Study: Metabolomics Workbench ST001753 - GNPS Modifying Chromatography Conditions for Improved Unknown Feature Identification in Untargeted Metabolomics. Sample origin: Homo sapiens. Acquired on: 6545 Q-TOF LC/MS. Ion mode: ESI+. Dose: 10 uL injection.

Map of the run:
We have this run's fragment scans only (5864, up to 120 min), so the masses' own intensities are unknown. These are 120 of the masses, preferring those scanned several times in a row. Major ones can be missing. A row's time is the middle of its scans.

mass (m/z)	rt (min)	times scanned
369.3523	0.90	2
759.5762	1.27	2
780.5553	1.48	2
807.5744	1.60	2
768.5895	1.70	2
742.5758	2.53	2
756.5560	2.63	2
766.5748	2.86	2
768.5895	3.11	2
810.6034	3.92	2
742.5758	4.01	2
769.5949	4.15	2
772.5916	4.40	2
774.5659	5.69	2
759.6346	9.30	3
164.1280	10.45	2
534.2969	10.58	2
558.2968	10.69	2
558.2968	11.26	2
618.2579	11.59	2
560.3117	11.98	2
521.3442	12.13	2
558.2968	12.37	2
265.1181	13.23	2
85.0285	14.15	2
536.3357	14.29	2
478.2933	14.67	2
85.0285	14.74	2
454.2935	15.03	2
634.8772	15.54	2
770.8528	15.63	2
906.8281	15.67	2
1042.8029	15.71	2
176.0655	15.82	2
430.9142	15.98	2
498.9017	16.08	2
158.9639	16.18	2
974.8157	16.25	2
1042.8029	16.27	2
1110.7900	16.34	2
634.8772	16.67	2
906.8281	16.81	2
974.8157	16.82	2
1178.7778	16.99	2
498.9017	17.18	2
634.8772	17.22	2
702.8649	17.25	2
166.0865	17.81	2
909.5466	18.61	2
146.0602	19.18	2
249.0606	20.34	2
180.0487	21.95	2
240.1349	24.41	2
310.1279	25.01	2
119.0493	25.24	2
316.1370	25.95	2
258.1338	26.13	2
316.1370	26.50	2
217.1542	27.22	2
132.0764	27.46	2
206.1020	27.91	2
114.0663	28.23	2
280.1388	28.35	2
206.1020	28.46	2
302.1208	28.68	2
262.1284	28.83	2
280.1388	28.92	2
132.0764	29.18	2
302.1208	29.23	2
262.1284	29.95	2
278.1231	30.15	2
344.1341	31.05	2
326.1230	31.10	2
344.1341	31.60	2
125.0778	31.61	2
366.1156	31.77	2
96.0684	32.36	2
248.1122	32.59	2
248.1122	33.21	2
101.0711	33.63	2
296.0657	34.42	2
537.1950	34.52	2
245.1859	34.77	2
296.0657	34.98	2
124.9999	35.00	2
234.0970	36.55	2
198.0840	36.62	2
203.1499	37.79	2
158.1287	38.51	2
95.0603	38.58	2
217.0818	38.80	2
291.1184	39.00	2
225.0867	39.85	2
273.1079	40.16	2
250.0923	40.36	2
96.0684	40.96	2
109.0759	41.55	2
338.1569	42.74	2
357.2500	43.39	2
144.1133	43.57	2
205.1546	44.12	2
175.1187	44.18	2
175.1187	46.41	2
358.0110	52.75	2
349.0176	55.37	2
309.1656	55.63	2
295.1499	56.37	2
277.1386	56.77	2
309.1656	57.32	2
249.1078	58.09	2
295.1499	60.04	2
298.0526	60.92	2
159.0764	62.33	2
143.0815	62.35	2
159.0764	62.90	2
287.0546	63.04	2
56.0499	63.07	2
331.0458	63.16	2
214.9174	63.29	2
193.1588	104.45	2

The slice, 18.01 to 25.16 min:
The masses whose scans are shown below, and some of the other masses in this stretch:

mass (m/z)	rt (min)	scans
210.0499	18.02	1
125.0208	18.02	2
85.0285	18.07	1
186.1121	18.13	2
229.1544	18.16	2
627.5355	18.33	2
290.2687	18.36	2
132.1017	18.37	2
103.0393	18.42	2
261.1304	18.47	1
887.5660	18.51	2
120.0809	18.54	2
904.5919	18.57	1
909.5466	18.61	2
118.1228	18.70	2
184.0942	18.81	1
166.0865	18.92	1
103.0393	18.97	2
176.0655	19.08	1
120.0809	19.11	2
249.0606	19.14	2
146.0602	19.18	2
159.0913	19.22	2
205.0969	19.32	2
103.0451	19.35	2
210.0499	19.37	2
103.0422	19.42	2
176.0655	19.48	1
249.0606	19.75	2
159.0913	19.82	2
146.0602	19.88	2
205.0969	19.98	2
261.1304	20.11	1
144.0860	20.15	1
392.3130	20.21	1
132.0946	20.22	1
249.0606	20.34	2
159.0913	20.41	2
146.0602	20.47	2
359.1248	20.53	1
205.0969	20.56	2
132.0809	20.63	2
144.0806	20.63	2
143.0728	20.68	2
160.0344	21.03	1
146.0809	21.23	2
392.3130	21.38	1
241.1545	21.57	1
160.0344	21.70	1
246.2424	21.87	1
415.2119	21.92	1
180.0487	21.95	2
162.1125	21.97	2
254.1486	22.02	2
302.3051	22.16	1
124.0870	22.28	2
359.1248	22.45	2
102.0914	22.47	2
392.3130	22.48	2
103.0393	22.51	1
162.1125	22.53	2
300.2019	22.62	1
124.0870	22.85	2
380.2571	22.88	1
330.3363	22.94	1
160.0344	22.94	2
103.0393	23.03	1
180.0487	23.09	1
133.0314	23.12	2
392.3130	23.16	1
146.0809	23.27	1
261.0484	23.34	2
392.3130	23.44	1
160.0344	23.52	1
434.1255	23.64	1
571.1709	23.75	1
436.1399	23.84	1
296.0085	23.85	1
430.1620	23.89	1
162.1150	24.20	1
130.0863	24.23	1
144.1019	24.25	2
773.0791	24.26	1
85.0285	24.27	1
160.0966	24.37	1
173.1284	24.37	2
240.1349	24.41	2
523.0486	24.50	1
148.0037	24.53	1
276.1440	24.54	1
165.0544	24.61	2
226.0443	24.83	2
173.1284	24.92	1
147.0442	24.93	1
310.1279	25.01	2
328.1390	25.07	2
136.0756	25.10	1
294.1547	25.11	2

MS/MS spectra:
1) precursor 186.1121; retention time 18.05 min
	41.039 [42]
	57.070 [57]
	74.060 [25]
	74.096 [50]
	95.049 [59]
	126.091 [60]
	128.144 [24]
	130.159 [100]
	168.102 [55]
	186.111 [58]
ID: Precursor loses H2O to 168.102, C2H4O2 to 126.091, C3H9NO2 to 95.049, C5H7NO3 to 57.070. Peaks explained: 126.091 C7H12NO+, 95.049 C6H7O+, 57.070 C4H9+. Ion C9H16NO3+, likely [M+H]+ of C9H15NO3; structure open.
Chance of each structure for C9H15NO3 [M+H]+: Ecgonine, CN1C2CCC1C(C(=O)O)C(O)C2 0.11 | none of these 0.89

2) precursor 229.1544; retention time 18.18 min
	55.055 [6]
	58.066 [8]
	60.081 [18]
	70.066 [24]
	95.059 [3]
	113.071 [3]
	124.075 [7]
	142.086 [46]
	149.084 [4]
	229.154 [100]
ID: Peaks explained: 142.086 C7H12NO2+, 70.066 C4H8N+, 60.081 C3H10N+. Tentatively Tmap, CC(C(=O)N1CCCC1C(=O)[O-])[N+](C)(C)C (C11H21N2O3, [M]+). Likely class: Carboxylic acids and derivatives.
Chance of each structure for C11H20N2O3 [M]+: Tmap, CC(C(=O)N1CCCC1C(=O)[O-])[N+](C)(C)C 0.68 | none of these 0.32

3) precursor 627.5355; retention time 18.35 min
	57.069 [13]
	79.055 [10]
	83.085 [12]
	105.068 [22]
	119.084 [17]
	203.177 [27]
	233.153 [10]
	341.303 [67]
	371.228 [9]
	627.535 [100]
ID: Best ion formula, uncertain: C41H71O4+.

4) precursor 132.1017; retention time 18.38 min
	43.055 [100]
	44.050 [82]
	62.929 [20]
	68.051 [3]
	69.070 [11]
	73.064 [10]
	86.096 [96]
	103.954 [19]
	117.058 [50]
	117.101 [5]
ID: Precursor loses CH2O2 to 86.096. The ion is C6H14NO2+. A better scan would help confirm this.

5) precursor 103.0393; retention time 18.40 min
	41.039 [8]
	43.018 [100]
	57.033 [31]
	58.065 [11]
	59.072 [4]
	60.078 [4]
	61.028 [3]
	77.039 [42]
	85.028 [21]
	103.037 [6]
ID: Precursor loses H2O to 85.028, CH2O2 to 57.033, C2H4O2 to 43.018. Assigned product ions: 85.028 C4H5O2+, 57.033 C3H5O+, 43.018 C2H3O+, 41.039 C3H5+. Tentatively Acetoacetic acid, CC(=O)CC(=O)O (C4H6O3, [M+H]+).
Chance of each structure for C4H6O3 [M+H]+: Acetoacetic acid, CC(=O)CC(=O)O 0.60 | none of these 0.40

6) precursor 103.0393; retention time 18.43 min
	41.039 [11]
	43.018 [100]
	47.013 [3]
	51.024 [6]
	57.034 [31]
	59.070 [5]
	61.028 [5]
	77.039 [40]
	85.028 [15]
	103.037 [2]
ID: Precursor loses H2O to 85.028, CH2O2 to 57.034, C2H4O2 to 43.018. Fragments: 85.028 C4H5O2+, 57.034 C3H5O+, 43.018 C2H3O+. Tentatively Acetoacetic acid, CC(=O)CC(=O)O (C4H6O3, [M+H]+).
Chance of each structure for C4H6O3 [M+H]+: Acetoacetic acid, CC(=O)CC(=O)O 0.60 | none of these 0.40

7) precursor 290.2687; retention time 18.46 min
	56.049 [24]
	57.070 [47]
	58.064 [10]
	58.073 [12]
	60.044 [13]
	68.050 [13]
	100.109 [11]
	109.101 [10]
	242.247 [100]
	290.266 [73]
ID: Low-mass fragments fit 68.050 C4H6N+, 60.044 C2H6NO+, 57.070 C4H9+, 56.049 C3H6N+. Ranked ion formulas (unconfirmed): C16H36NO3+ 0.71. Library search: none.

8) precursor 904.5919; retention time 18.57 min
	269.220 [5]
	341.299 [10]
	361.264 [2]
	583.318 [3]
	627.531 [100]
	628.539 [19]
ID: Fragments: 628.539 C37H75NO4P+, 627.531 C41H71O4+. [M+NH4]+ of PI 38:4, C47H83O13P (rule-based lipid annotation).

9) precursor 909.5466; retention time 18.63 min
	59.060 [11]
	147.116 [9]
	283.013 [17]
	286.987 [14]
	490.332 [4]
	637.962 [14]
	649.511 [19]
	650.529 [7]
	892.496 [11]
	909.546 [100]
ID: Comes out with scan 8, and the two masses fit one molecule, C47H83O13P, as [M+NH4]+ there and [M+Na]+ here. So this ion is probably C47H83NaO13P+.

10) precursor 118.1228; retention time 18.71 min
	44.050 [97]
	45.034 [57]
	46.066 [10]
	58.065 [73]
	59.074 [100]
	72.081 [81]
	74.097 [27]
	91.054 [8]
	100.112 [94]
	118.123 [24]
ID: Precursor loses H2O to 100.112, C2H6O to 72.081. Likely N,N-Diethylethanolamine, CCN(CC)CCO (C6H15NO, [M+H]+).
Chance of each structure for C6H15NO [M+H]+: N,N-Diethylethanolamine, CCN(CC)CCO 0.80 | none of these 0.20

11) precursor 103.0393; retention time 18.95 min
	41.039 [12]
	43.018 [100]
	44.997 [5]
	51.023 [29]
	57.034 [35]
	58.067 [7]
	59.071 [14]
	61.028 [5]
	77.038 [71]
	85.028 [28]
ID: Precursor loses H2O to 85.028, CH2O2 to 57.034, C2H4O2 to 43.018. Tentatively Acetoacetic acid, CC(=O)CC(=O)O (C4H6O3, [M+H]+).
Chance of each structure for C4H6O3 [M+H]+: Acetoacetic acid, CC(=O)CC(=O)O 0.64 | none of these 0.36

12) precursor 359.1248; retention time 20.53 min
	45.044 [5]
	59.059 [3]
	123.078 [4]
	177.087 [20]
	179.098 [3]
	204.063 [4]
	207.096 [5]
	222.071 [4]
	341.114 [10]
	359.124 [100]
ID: Precursor loses H2O to 341.114. No confident formula. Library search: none.

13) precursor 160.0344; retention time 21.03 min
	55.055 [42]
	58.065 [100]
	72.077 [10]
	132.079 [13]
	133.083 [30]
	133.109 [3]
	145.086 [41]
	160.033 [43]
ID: No confident formula. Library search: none.

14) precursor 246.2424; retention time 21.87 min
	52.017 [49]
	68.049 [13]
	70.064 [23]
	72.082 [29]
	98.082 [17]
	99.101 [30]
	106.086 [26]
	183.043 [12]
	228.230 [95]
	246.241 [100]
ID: Low-mass fragments fit 106.086 C4H12NO2+. No confident formula. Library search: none.

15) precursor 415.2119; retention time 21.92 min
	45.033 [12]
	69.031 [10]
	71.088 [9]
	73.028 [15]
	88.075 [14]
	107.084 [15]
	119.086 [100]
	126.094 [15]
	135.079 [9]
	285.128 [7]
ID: Fragments: 285.128 C21H17O+, 119.086 C9H11+, 73.028 C3H5O2+, 45.033 C2H5O+. Ion C24H31O6+, likely [M+H]+ of C24H30O6; structure open.
Chance of each structure for C24H30O6 [M+H]+: Austinoneol, C=C1C2(C)CC3=C(C)C4(C=CC(=O)OC4(C)C)CCC3(C)C1(C(=O)OC)C(=O)C2O 0.10 | none of these 0.90

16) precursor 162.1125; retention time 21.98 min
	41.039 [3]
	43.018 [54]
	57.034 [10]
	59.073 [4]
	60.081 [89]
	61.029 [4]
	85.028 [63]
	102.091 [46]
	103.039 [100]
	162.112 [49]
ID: Assigned ions: 103.039 C4H7O3+, 85.028 C4H5O2+, 60.081 C3H10N+. The ion is C7H16NO3+. Likely class: Organonitrogen compounds.

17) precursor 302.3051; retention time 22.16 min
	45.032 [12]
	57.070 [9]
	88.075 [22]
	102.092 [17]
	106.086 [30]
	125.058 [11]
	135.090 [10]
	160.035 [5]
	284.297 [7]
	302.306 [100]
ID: The ion is C18H40NO2+.

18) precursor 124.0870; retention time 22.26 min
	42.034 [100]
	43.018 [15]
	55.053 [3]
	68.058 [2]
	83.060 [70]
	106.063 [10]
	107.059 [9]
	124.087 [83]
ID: Assigned ions: 83.060 C4H7N2+, 42.034 C2H4N+. The ion is C6H10N3+.

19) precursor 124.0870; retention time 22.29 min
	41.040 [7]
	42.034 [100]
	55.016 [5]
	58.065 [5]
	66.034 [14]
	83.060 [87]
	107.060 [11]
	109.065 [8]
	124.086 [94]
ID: The ion is C6H10N3+.

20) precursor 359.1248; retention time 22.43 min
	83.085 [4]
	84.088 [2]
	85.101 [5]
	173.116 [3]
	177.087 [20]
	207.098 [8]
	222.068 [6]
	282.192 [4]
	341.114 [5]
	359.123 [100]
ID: Precursor loses H2O to 341.114. Low-mass fragments fit 85.101 C6H13+, 83.085 C6H11+. Ranked ion formulas (unconfirmed): C18H19N2O6+ 0.71. The first would be C18H18N2O6 as [M+H]+. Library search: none.

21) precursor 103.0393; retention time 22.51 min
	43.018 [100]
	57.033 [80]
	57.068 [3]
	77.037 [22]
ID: Assigned ions: 57.033 C3H5O+, 43.018 C2H3O+. The ion is C4H7O3+. May be an in-source fragment.

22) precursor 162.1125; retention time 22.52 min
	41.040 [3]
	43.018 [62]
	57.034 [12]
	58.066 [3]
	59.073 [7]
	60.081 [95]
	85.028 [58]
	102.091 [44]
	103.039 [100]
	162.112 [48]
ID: The ion is C7H16NO3+. Likely class: Organonitrogen compounds.

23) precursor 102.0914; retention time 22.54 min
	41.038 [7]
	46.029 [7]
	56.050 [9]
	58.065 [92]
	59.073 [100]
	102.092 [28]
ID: The ion is C5H12NO+. Likely class: Organonitrogen compounds. May be an in-source fragment.

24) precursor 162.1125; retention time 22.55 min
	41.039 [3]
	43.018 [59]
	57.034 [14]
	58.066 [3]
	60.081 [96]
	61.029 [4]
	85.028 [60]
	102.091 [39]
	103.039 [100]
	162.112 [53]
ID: The ion is C7H16NO3+. Likely class: Organonitrogen compounds.

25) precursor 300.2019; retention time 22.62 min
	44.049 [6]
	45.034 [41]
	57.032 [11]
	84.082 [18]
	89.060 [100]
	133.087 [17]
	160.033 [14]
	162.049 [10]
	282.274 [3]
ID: Likely Hexaethylene glycol, OCCOCCOCCOCCOCCOCCO (C12H26O7, [M+NH4]+).
Chance of each structure for C12H26O7 [M+NH4]+: Hexaethylene glycol, OCCOCCOCCOCCOCCOCCO 0.87 | none of these 0.13

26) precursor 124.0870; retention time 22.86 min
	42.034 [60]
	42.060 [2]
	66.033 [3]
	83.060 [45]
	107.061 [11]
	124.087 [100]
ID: Assigned product ions: 83.060 C4H7N2+, 66.033 C4H4N+, 42.034 C2H4N+. The ion is C6H10N3+.

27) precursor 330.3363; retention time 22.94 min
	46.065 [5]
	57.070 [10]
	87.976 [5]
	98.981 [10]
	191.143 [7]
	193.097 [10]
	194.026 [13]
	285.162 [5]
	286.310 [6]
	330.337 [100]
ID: Best ion formula, uncertain: C20H44NO2+.

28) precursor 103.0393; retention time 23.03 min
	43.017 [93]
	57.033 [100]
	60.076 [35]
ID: The ion is C4H7O3+. May be an in-source fragment.

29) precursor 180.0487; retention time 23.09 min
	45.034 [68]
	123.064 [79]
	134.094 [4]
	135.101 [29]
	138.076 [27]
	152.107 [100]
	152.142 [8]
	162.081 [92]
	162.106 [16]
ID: Low-mass fragments fit 45.034 C2H5O+. No confident formula. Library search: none.

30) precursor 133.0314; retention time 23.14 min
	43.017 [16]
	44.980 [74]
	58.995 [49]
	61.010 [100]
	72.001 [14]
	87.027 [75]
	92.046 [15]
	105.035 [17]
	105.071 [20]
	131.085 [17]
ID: Peaks explained: 87.027 C4H7S+, 61.010 C2H5S+, 58.995 C2H3S+, 44.980 CHS+, 43.017 C2H3O+. Ion C5H9O2S+, likely [M+H]+ of C5H8O2S; structure open.
Chance of each structure for C5H8O2S [M+H]+: 3-methylsulfanyloxolan-2-one, CSC1CCOC1=O 0.23 | none of these 0.77

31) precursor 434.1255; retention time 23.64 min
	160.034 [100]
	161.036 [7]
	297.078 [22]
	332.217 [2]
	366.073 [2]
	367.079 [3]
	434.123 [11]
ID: Ranked ion formulas (unconfirmed): C19H25NNaO7S+ 0.22. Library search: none.

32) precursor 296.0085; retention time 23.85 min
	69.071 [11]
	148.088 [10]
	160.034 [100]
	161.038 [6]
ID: Formula C10H12BrF2NO2 ([M+H]+), rings plus double bonds: 4. No structure assigned.

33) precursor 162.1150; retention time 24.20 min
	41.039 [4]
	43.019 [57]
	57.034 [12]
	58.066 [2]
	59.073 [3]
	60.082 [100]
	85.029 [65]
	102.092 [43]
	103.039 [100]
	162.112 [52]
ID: Low-mass fragments fit 60.082 C3H10N+, 57.034 C3H5O+, 43.019 C2H3O+. No confident formula. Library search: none.

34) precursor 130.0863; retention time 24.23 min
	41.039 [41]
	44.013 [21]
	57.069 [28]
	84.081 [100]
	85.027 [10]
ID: Precursor loses C2H7N to 85.027, CH2O2 to 84.081. Peaks explained: 84.081 C5H10N+, 41.039 C3H5+. Ion C6H12NO2+, likely [M+H]+ of C6H11NO2; structure open. Likely class: Carboxylic acids and derivatives.
Chance of each structure for C6H11NO2 [M+H]+: cycloleucine, NC1(C(=O)O)CCCC1 0.36 | none of these 0.64

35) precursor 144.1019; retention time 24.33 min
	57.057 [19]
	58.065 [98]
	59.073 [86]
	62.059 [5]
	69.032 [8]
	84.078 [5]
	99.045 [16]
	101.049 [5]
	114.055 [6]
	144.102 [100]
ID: The ion is C7H14NO2+.
Chance of each structure for C7H14NO2 [M]+: trimethyl-(2-oxooxolan-3-yl)azanium, C[N+](C)(C)C1CCOC1=O 0.15 | 4-(trimethylammonio)but-2-enoate, C[N+](C)(C)CC=CC(=O)O 0.07 | none of these 0.78

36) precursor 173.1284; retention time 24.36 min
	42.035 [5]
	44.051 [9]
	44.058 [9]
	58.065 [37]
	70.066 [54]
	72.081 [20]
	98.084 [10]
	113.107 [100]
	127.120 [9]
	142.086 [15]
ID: Assigned product ions: 113.107 C6H13N2+, 70.066 C4H8N+. Ion C8H17N2O2+, likely [M+H]+ of C8H16N2O2; structure open.
Chance of each structure for C8H16N2O2 [M+H]+: 2-(1,4-dimethylpiperazin-2-yl)acetic acid, CN1CCN(C)C(CC(=O)O)C1 0.41 | none of these 0.59

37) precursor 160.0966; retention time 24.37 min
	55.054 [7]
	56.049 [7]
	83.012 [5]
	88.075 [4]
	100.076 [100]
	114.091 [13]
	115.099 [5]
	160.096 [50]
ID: Precursor loses CH2O2 to 114.091, C2H4O2 to 100.076. The ion is C7H14NO3+. A better scan would help confirm this.

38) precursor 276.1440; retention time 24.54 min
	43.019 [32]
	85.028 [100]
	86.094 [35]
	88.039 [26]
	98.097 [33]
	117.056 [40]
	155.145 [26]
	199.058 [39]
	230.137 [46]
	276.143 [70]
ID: Assigned ions: 230.137 C11H20NO4+, 98.097 C6H12N+, 88.039 C3H6NO2+, 85.028 C4H5O2+. The ion is C12H22NO6+.

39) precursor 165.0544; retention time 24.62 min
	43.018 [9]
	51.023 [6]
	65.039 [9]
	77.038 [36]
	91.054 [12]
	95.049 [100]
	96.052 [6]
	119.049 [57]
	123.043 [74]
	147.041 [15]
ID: The ion is C9H9O3+.

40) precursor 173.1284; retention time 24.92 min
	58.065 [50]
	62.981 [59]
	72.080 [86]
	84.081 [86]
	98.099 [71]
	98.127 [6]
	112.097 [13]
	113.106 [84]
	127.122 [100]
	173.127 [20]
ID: Assigned product ions: 127.122 C7H15N2+, 84.081 C5H10N+, 72.080 C4H10N+, 58.065 C3H8N+. Ion C8H17N2O2+, likely [M+H]+ of C8H16N2O2; structure open. Likely class: Carboxylic acids and derivatives.
Chance of each structure for C8H16N2O2 [M+H]+: 5-propan-2-ylpiperazine-2-carboxylic acid, CC(C)C1CNC(C(=O)O)CN1 0.13 | none of these 0.87

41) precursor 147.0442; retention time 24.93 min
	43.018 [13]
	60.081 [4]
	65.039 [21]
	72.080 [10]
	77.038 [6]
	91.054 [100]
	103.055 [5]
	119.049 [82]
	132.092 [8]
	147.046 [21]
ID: Assigned product ions: 119.049 C8H7O+, 91.054 C7H7+, 65.039 C5H5+. The ion is C9H7O2+.

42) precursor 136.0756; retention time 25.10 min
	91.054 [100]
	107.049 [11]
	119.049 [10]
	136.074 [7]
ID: The ion is C8H10NO+.

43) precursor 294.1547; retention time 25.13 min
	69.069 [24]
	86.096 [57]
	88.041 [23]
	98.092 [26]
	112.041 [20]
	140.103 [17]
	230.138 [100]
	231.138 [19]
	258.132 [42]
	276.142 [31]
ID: Precursor loses CH2O2 + H2O to 230.138. Ion C12H24NO7+, likely [M+H]+ of C12H23NO7; structure open.

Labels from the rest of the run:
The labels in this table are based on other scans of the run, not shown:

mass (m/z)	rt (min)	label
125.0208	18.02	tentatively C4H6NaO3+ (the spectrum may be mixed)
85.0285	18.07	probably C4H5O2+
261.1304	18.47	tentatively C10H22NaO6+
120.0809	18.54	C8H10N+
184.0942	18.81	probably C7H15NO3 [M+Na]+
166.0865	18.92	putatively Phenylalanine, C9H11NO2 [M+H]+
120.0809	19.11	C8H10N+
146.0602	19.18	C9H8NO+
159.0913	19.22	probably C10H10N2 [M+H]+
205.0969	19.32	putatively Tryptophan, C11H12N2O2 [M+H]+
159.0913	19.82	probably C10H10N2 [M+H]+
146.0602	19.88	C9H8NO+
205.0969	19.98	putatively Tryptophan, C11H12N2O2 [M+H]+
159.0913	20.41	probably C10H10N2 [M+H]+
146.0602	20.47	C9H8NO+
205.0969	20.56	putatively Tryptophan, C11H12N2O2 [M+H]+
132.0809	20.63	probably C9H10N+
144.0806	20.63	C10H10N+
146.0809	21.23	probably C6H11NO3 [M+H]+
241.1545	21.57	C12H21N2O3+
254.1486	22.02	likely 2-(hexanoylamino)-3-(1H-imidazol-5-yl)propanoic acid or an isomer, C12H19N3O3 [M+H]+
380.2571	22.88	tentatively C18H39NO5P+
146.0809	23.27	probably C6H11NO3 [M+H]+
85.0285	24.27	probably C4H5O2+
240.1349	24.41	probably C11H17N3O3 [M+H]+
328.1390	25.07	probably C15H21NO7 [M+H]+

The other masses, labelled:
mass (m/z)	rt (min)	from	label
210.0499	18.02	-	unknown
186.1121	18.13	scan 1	probably C9H15NO3 [M+H]+
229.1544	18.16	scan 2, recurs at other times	tentatively Tmap, C11H21N2O3 [M]+ (perhaps background, or a peak's tail)
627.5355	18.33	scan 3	tentatively C41H71O4+
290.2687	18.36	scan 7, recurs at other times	unknown (perhaps background, or a peak's tail)
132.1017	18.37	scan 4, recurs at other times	probably C6H14NO2+ (perhaps background, or a peak's tail)
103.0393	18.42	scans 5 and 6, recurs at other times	tentatively Acetoacetic acid, C4H6O3 [M+H]+ (perhaps background, or a peak's tail)
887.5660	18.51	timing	probably [M+H]+ of the molecule that gives 904.5919 (PI 38:4)
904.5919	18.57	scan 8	PI 38:4, C47H83O13P [M+NH4]+
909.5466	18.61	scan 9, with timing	probably [M+Na]+ of the molecule that gives 904.5919 (PI 38:4)
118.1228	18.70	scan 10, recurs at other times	likely N,N-Diethylethanolamine, C6H15NO [M+H]+, usually a lab contaminant (perhaps background, or a peak's tail)
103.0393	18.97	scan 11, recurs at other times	tentatively Acetoacetic acid, C4H6O3 [M+H]+ (perhaps background, or a peak's tail)
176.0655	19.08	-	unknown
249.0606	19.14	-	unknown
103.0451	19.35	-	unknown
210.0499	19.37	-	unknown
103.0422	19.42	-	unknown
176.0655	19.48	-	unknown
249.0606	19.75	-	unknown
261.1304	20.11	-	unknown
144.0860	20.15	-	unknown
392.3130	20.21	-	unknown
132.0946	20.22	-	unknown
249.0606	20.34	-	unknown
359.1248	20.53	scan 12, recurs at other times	unknown (perhaps background, or a peak's tail)
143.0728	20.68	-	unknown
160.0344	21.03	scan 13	unknown
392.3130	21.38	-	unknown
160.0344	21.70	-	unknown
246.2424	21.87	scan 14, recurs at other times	unknown (perhaps background, or a peak's tail)
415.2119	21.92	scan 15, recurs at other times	probably C24H30O6 [M+H]+ (perhaps background, or a peak's tail)
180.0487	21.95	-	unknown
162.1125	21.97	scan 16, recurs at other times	C7H16NO3+ (perhaps background, or a peak's tail)
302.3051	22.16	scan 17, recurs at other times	C18H40NO2+ (perhaps background, or a peak's tail)
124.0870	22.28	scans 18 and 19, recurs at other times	C6H10N3+ (perhaps background, or a peak's tail)
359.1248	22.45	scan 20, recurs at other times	unknown (perhaps background, or a peak's tail)
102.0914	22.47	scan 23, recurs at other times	C5H12NO+ (perhaps background, or a peak's tail)
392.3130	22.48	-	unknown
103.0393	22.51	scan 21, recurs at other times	C4H7O3+ (perhaps background, or a peak's tail)
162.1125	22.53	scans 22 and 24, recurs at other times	C7H16NO3+ (perhaps background, or a peak's tail)
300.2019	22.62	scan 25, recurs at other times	likely Hexaethylene glycol, C12H26O7 [M+NH4]+, usually a lab contaminant (perhaps background, or a peak's tail)
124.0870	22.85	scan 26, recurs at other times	C6H10N3+ (perhaps background, or a peak's tail)
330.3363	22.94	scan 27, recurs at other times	tentatively C20H44NO2+ (perhaps background, or a peak's tail)
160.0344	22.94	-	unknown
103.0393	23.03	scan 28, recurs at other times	C4H7O3+ (perhaps background, or a peak's tail)
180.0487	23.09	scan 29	unknown
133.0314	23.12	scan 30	probably C5H8O2S [M+H]+
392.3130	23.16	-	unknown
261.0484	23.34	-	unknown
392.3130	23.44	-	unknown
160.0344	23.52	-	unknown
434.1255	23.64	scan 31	unknown
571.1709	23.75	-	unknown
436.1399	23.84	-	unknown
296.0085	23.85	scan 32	probably C10H12BrF2NO2 [M+H]+
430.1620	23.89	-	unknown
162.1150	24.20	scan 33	unknown
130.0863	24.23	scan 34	probably C6H11NO2 [M+H]+
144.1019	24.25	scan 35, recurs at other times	C7H14NO2+ (perhaps background, or a peak's tail)
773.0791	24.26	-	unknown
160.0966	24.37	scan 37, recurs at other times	probably C7H14NO3+ (perhaps background, or a peak's tail)
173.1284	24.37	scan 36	probably C8H16N2O2 [M+H]+
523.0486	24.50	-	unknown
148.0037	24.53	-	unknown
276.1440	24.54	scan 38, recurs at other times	C12H22NO6+ (perhaps background, or a peak's tail)
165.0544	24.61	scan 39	C9H9O3+
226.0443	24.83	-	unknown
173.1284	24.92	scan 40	probably C8H16N2O2 [M+H]+
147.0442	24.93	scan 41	C9H7O2+
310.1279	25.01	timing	probably [M+H-H2O]+ of the molecule that gives 328.1390 (C15H21NO7)
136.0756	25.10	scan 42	C8H10NO+
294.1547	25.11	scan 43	probably C12H23NO7 [M+H]+

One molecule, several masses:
- At 18.57 min, 3 masses probably come from one molecule, PI 38:4 (C47H83O13P): 904.5919 [M+NH4]+, 887.5660 [M+H]+ and 909.5466 [M+Na]+.
- At 25.07 min, 2 masses probably come from one molecule, C15H21NO7: 328.1390 [M+H]+ and 310.1279 [M+H-H2O]+.